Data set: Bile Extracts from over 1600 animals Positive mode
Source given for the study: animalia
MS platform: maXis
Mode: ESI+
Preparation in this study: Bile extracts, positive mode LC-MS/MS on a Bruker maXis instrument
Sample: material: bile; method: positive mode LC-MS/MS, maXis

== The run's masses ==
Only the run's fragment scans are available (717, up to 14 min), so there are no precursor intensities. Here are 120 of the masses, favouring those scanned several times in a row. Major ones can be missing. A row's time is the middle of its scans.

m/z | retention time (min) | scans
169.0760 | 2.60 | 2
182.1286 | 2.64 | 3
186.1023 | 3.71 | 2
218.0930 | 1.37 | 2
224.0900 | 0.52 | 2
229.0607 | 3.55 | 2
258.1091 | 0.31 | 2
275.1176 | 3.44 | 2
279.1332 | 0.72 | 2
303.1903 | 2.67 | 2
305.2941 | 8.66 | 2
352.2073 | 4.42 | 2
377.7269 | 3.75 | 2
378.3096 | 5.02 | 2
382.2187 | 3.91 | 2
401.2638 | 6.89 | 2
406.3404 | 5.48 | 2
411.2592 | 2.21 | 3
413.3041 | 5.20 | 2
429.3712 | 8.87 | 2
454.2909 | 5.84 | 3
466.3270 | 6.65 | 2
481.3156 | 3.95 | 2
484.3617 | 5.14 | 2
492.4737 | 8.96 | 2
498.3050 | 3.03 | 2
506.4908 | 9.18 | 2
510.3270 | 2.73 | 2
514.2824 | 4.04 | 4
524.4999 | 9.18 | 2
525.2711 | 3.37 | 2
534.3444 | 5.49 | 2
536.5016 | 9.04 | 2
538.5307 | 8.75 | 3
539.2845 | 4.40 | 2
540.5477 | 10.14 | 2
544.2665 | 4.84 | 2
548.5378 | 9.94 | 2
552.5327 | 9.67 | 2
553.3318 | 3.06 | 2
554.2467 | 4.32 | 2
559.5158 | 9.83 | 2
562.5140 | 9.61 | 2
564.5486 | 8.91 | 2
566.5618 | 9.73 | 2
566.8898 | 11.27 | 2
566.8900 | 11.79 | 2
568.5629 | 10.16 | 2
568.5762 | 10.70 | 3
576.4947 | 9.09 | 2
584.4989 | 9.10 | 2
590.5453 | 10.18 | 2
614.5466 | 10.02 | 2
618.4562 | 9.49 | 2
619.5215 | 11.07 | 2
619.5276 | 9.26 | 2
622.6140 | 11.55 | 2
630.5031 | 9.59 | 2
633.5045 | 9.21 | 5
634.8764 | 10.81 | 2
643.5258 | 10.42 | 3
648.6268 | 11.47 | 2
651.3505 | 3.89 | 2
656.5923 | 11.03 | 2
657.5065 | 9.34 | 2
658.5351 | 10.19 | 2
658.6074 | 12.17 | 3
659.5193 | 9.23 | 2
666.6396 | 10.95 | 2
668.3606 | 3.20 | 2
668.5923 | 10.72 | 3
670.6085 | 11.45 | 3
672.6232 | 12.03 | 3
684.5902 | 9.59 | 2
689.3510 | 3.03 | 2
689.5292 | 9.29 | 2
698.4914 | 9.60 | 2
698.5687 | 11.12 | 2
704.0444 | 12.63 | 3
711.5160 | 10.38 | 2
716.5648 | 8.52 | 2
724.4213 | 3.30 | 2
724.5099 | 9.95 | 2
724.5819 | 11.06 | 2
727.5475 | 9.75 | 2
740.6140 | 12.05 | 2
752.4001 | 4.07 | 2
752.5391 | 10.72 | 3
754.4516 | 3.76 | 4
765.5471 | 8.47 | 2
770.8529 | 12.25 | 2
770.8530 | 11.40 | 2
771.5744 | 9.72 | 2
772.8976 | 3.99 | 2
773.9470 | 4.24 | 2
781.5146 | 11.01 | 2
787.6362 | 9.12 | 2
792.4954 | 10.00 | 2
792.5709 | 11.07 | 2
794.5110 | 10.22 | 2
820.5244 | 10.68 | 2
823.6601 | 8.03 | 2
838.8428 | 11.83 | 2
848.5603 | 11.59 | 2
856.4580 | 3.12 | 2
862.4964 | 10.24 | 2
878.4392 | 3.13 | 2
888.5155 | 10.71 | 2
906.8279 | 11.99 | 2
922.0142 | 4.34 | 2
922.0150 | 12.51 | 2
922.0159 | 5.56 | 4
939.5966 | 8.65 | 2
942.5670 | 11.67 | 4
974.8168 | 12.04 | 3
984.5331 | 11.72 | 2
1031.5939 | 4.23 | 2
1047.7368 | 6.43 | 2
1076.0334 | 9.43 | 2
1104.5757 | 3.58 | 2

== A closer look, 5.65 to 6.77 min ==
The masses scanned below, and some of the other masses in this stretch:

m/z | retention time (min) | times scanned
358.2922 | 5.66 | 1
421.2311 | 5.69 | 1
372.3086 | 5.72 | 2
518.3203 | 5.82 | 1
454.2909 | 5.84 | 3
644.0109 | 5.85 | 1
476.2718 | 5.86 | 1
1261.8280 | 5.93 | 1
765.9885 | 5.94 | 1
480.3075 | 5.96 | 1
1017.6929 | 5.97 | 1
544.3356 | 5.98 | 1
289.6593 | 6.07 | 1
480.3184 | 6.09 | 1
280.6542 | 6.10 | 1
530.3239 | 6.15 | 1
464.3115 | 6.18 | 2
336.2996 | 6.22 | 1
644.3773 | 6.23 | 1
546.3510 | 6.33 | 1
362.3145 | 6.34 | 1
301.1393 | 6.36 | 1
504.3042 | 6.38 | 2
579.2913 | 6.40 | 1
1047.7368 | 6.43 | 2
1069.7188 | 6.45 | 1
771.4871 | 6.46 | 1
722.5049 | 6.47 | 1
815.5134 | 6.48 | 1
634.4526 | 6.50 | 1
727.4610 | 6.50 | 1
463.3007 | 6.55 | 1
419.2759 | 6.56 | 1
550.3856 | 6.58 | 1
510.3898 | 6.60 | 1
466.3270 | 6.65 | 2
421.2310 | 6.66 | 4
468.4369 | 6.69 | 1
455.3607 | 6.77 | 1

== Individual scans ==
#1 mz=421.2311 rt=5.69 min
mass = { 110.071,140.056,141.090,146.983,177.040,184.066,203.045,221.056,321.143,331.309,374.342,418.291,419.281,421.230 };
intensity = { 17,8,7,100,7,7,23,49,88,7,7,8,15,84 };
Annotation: Likely formula C18H39O7P ([M+Na]+, ion C18H39NaO7P+).
Annotated peaks:
- 421.230 precursor
- 321.143 C12H27NaO6P+
- 146.983 C4H4O4P+
- 141.090 C8H13O2+
Ranked candidates for C18H39O7P [M+Na]+:
- Tri(butoxyethyl)phosphate, CCCCOCCOP(=O)(OCCOCCCC)OCCOCCCC, p=16%
- something else, p=84%

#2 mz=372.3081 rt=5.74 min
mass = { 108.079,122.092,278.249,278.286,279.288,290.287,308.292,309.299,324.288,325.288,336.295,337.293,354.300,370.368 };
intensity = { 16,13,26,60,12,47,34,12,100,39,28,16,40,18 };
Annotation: Best ion formula, uncertain: C21H42NO4+.
Annotated peaks:
- 354.300 C21H40NO3+ (H2O lost)
- 324.288 C20H38NO2+ (CH4O2 lost)
- 308.292 C20H38NO+ (CH2O2 + H2O lost)
- 278.286 C19H36N+ (C2H6O4 lost)
- 278.249 C18H32NO+
- 108.079 C7H10N+

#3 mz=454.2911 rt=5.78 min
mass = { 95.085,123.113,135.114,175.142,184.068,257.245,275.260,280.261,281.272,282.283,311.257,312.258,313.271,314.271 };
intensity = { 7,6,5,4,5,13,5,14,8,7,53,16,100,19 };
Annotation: Lipid: LPE 16:0 (C21H44NO7P, [M+H]+).
Annotated peaks:
- 313.271 C19H37O3+
- 311.257 C19H35O3+
- 280.261 C18H34NO+
- 257.245 C16H33O2+
- 95.085 C7H11+

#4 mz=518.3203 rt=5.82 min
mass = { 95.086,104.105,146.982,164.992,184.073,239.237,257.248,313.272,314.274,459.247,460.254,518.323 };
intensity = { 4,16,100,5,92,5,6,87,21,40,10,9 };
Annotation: Composition C24H50NNaO7P+; not identified further.
Annotated peaks:
- 459.247 C21H41NaO7P+ (C3H9N lost)
- 313.272 C19H37O3+
- 257.248 C16H33O2+
- 239.237 C16H31O+
- 164.992 C2H7NaO5P+
- 146.982 C2H5NaO4P+
- 104.105 C5H14NO+
- 95.086 C7H11+

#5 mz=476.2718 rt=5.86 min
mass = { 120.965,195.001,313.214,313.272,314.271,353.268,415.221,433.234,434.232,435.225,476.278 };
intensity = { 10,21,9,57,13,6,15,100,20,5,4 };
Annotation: Appears at about the same time as scan 3, and together they fit one molecule, C21H44NO7P, as [M+H]+ there and [M+Na]+ here. C21H44NO7P, [M+Na]+: LPE 16:0 or an isomer (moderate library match).
Annotated peaks:
- 476.278 precursor
- 433.234 C19H39NaO7P+ (C2H5N lost)
- 415.221 C19H37NaO6P+ (C2H7NO lost)
- 313.272 C19H37O3+
- 195.001 C3H9NaO6P+

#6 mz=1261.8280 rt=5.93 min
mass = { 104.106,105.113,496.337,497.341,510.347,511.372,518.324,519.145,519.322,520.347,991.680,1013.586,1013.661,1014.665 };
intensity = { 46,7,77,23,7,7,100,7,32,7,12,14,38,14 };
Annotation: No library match. No confident formula. By mass alone: 105.113 C3H13N4+, 104.106 C5H14NO+. Often a marker: 104.106 (choline); isomers are possible.

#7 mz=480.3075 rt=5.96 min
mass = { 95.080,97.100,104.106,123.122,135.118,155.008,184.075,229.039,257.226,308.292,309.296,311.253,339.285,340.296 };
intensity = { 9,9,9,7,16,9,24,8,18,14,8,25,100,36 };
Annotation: Composition C23H47NO7P+; not identified further.
Annotated peaks:
- 339.285 C21H39O3+
- 308.292 C20H38NO+
- 257.226 C19H29+
- 184.075 C12H10NO+
- 155.008 C3H8O5P+
- 135.118 C10H15+
- 104.106 C5H14NO+
- 97.100 C7H13+

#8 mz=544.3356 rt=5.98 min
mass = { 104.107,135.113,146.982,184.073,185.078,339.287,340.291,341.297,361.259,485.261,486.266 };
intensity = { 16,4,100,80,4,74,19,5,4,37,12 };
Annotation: Likely formula C26H52NO7P ([M+Na]+, ion C26H52NNaO7P+). Class: Glycerophospholipids.
Annotated peaks:
- 485.261 C23H43NaO7P+ (C3H9N lost)
- 146.982 C2H5NaO4P+
- 104.107 C5H14NO+

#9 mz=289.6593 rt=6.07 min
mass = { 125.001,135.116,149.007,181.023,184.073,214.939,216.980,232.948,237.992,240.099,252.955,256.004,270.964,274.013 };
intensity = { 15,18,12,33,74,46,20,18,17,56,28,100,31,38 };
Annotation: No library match. No confident formula.

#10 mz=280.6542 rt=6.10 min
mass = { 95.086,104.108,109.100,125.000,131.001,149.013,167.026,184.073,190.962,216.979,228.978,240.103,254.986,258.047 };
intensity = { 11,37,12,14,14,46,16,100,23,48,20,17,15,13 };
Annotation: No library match. No confident formula.

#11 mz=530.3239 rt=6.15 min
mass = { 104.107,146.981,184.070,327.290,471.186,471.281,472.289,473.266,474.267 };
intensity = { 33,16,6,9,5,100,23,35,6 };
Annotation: A weak lead: LPE 22:4, C27H48NO7P, [M+H]+. A better scan would help confirm this.
Annotated peaks:
- 473.266 C24H42O7P+ (C3H7N lost)
- 471.281 C25H44O6P+ (C2H5NO lost)
- 327.290 C20H39O3+
- 104.107 C5H14NO+

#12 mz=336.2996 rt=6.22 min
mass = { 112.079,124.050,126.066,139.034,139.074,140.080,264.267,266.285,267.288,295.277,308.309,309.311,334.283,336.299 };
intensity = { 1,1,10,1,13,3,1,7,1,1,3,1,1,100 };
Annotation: Likely formula C20H37N3O ([M+H]+, ion C20H38N3O+).
Annotated peaks:
- 336.299 precursor
- 266.285 C18H36N+ (C2H2N2O lost)
- 264.267 C18H34N+ (C2H4N2O lost)
- 126.066 C5H8N3O+
- 124.050 C5H6N3O+

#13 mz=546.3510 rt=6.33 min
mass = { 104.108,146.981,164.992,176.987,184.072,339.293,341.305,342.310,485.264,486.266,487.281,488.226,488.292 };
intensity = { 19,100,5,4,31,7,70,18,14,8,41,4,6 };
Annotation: Likely the lipid LPC 18:0 (C26H54NO7P, [M+Na]+).
Annotated peaks:
- 487.281 C23H45NaO7P+ (C3H9N lost)
- 341.305 C21H41O3+
- 164.992 C2H7NaO5P+
- 146.981 C2H5NaO4P+
- 104.108 C5H14NO+

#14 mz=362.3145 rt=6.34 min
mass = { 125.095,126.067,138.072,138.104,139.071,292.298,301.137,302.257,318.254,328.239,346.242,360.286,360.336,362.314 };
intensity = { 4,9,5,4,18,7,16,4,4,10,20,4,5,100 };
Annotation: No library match. No confident formula.

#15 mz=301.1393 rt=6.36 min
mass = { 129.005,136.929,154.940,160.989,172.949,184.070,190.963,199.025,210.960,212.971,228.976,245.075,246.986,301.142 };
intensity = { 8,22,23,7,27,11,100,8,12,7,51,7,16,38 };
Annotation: Best ion formula, uncertain: C16H22NaO4+. Another ion of the same compound would help confirm this. Some main peaks are unassigned, so the spectrum may be mixed.

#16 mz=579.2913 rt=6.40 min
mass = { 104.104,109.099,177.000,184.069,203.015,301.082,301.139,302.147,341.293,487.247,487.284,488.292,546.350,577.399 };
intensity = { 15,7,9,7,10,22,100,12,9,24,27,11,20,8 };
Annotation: Best ion formula, uncertain: C32H44NaO8+. A better scan would help confirm this.
Annotated peaks:
- 203.015 C5H8NaO7+

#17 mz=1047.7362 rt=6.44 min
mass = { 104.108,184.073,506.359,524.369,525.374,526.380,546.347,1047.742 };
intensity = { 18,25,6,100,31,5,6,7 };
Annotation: Composition C52H109N2O14P2+; not identified further. Some main peaks are unassigned, so the spectrum may be mixed.

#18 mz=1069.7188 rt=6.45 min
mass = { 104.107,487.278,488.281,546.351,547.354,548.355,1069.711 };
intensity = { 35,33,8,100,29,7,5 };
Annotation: Composition C52H108N2NaO14P2+; not identified further. Some main peaks are unassigned, so the spectrum may be mixed.

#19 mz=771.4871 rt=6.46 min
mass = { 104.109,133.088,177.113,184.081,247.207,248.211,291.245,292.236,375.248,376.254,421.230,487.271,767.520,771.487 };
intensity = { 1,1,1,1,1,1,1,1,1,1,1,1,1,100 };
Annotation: A weak lead: PS 34:5, C40H68NO10P, [M+NH4]+. A better scan would help confirm this.
Annotated peaks:
- 771.487 precursor
- 487.271 C20H44N2O9P+
- 247.207 C17H27O+
- 184.081 C5H14NO6+

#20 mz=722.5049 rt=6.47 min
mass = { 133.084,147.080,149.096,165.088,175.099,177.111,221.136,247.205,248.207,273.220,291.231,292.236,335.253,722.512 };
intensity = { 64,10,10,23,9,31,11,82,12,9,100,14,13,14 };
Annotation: Tentatively CCCCCCCCCc1ccc(OCCOCCOCCOCCOCCOCCOCCOCCOCCOCCOCCO)cc1 or a related isomer (C37H68O12, [M+NH4]+).
Annotated peaks:
- 291.231 C19H31O2+
- 273.220 C19H29O+
- 247.205 C17H27O+
- 221.136 C10H21O5+
- 177.111 C8H17O4+
- 149.096 C10H13O+
- 147.080 C10H11O+
- 133.084 C6H13O3+
Ranked candidates for C37H68O12 [M+NH4]+:
- CCCCCCCCCc1ccc(OCCOCCOCCOCCOCCOCCOCCOCCOCCOCCOCCO)cc1, p=39%
- CCCCCCC(C)(C)c1ccc(OCCOCCOCCOCCOCCOCCOCCOCCOCCOCCOCCO)cc1, p=5%
- CCC(C)CCC(CC)c1ccc(OCCOCCOCCOCCOCCOCCOCCOCCOCCOCCOCCO)cc1, p=5%
- CCCCCC(C)(CC)c1ccc(OCCOCCOCCOCCOCCOCCOCCOCCOCCOCCOCCO)cc1, p=4%
- something else, p=47%

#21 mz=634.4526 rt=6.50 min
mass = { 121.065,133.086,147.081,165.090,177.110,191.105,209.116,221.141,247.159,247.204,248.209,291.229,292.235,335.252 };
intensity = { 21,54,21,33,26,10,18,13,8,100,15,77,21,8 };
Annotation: [M+NH4]+ of C33H60O10; best candidate, uncertain: Nonoxynol-9, CCCCCCCCCc1ccc(OCCOCCOCCOCCOCCOCCOCCOCCOCCO)cc1.
Annotated peaks:
- 291.229 C19H31O2+
- 247.204 C17H27O+
- 209.116 C12H17O3+
- 191.105 C12H15O2+
- 177.110 C8H17O4+
- 165.090 C10H13O2+
- 147.081 C10H11O+
- 133.086 C6H13O3+
- 121.065 C8H9O+
Ranked candidates for C33H60O10 [M+NH4]+:
- Nonoxynol-9, CCCCCCCCCc1ccc(OCCOCCOCCOCCOCCOCCOCCOCCOCCO)cc1, p=52%
- CCC(C)CCC(CC)c1ccc(OCCOCCOCCOCCOCCOCCOCCOCCOCCO)cc1, p=7%
- CCC(C)CC(C)(CC)c1ccc(OCCOCCOCCOCCOCCOCCOCCOCCOCCO)cc1, p=6%
- CCCCCCC(C)(C)c1ccc(OCCOCCOCCOCCOCCOCCOCCOCCOCCO)cc1, p=5%
- something else, p=30%

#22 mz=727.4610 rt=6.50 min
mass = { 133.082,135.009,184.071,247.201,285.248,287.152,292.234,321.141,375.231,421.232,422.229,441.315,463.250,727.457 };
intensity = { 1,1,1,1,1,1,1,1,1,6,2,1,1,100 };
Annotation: Elutes with scan 20, and together they fit one molecule, C37H68O12, as [M+NH4]+ there and [M+Na]+ here. The ion is then C37H68NaO12+.

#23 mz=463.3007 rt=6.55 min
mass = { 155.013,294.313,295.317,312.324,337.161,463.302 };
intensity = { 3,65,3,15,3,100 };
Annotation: Composition C25H44NaO6+; not identified further. Another ion of the same compound would help confirm this.

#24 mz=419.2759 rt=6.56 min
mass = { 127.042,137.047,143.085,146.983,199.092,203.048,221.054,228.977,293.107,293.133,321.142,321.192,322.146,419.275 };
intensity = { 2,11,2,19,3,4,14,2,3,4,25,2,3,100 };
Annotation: Best ion formula, uncertain: C25H39O5+. A better scan would help confirm this.

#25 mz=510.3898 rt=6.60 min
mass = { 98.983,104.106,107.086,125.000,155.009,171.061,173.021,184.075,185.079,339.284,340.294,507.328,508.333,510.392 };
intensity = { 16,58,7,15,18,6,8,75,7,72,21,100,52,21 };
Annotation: Composition C26H57NO6P+; not identified further.

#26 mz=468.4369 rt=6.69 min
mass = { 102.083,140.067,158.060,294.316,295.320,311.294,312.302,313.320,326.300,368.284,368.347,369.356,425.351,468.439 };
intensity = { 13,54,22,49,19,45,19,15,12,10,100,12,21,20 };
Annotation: Composition C29H58NO3+; not identified further. A better scan would help confirm this.

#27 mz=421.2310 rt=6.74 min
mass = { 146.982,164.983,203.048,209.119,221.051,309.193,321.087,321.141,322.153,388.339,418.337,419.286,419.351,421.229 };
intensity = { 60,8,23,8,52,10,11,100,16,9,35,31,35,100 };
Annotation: [M+Na]+ of C18H39O7P; best candidate, uncertain: Tri(butoxyethyl)phosphate, CCCCOCCOP(=O)(OCCOCCCC)OCCOCCCC.

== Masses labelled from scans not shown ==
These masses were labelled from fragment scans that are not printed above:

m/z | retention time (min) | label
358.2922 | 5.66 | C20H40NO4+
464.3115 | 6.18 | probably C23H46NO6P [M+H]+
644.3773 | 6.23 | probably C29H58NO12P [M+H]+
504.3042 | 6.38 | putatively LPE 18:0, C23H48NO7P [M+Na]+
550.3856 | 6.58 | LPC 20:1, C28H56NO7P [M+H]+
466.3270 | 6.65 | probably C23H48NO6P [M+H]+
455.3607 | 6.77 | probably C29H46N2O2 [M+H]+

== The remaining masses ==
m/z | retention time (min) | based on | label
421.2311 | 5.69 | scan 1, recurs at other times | probably C18H39O7P [M+Na]+ (perhaps background, or a peak's tail)
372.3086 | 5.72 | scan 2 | tentatively C21H42NO4+
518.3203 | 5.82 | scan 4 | C24H50NNaO7P+
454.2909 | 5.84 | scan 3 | LPE 16:0, C21H44NO7P [M+H]+
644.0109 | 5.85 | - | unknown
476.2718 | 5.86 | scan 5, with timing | probably [M+Na]+ of the molecule that gives 454.2909 (LPE 16:0)
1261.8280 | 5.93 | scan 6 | unknown
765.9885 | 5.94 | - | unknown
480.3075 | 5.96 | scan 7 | C23H47NO7P+
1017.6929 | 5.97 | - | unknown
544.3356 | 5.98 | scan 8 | probably C26H52NO7P [M+Na]+
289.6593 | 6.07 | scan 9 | unknown
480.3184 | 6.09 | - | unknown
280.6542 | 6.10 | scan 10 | unknown
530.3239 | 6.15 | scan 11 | tentatively LPE 22:4, C27H48NO7P [M+H]+
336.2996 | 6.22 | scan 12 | probably C20H37N3O [M+H]+
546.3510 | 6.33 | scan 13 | likely LPC 18:0, C26H54NO7P [M+Na]+
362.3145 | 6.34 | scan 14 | unknown
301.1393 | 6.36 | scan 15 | tentatively C16H22NaO4+ (the spectrum may be mixed)
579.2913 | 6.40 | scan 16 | tentatively C32H44NaO8+
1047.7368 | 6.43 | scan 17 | probably C52H109N2O14P2+ (the spectrum may be mixed)
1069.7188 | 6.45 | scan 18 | probably C52H108N2NaO14P2+ (the spectrum may be mixed)
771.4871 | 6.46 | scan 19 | tentatively PS 34:5, C40H68NO10P [M+NH4]+
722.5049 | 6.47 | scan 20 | tentatively CCCCCCCCCc1ccc(OCCOCCOCCOCCOCCOCCOCCOCCOCCOCCOCCO)cc1 or an isomer, C37H68O12 [M+NH4]+, usually a lab contaminant
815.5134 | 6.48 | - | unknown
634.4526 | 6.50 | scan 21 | tentatively Nonoxynol-9, C33H60O10 [M+NH4]+, usually a lab contaminant
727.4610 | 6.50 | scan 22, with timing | probably [M+Na]+ of the molecule that gives 722.5049 (C37H68O12), usually a lab contaminant
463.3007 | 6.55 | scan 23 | probably C25H44NaO6+
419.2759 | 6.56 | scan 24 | tentatively C25H39O5+
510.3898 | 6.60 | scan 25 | probably C26H57NO6P+
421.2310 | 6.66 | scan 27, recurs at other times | tentatively Tri(butoxyethyl)phosphate, C18H39O7P [M+Na]+, usually a lab contaminant (perhaps background, or a peak's tail)
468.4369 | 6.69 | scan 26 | probably C29H58NO3+

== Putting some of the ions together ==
- At 5.84 min, 2 masses probably come from one molecule, LPE 16:0 (C21H44NO7P): 454.2909 [M+H]+ and 476.2718 [M+Na]+.
- At 6.47 min, 2 masses probably come from one molecule, tentatively CCCCCCCCCc1ccc(OCCOCCOCCOCCOCCOCCOCCOCCOCCOCCOCCO)cc1 or an isomer (C37H68O12), usually a lab contaminant: 722.5049 [M+NH4]+ and 727.4610 [M+Na]+.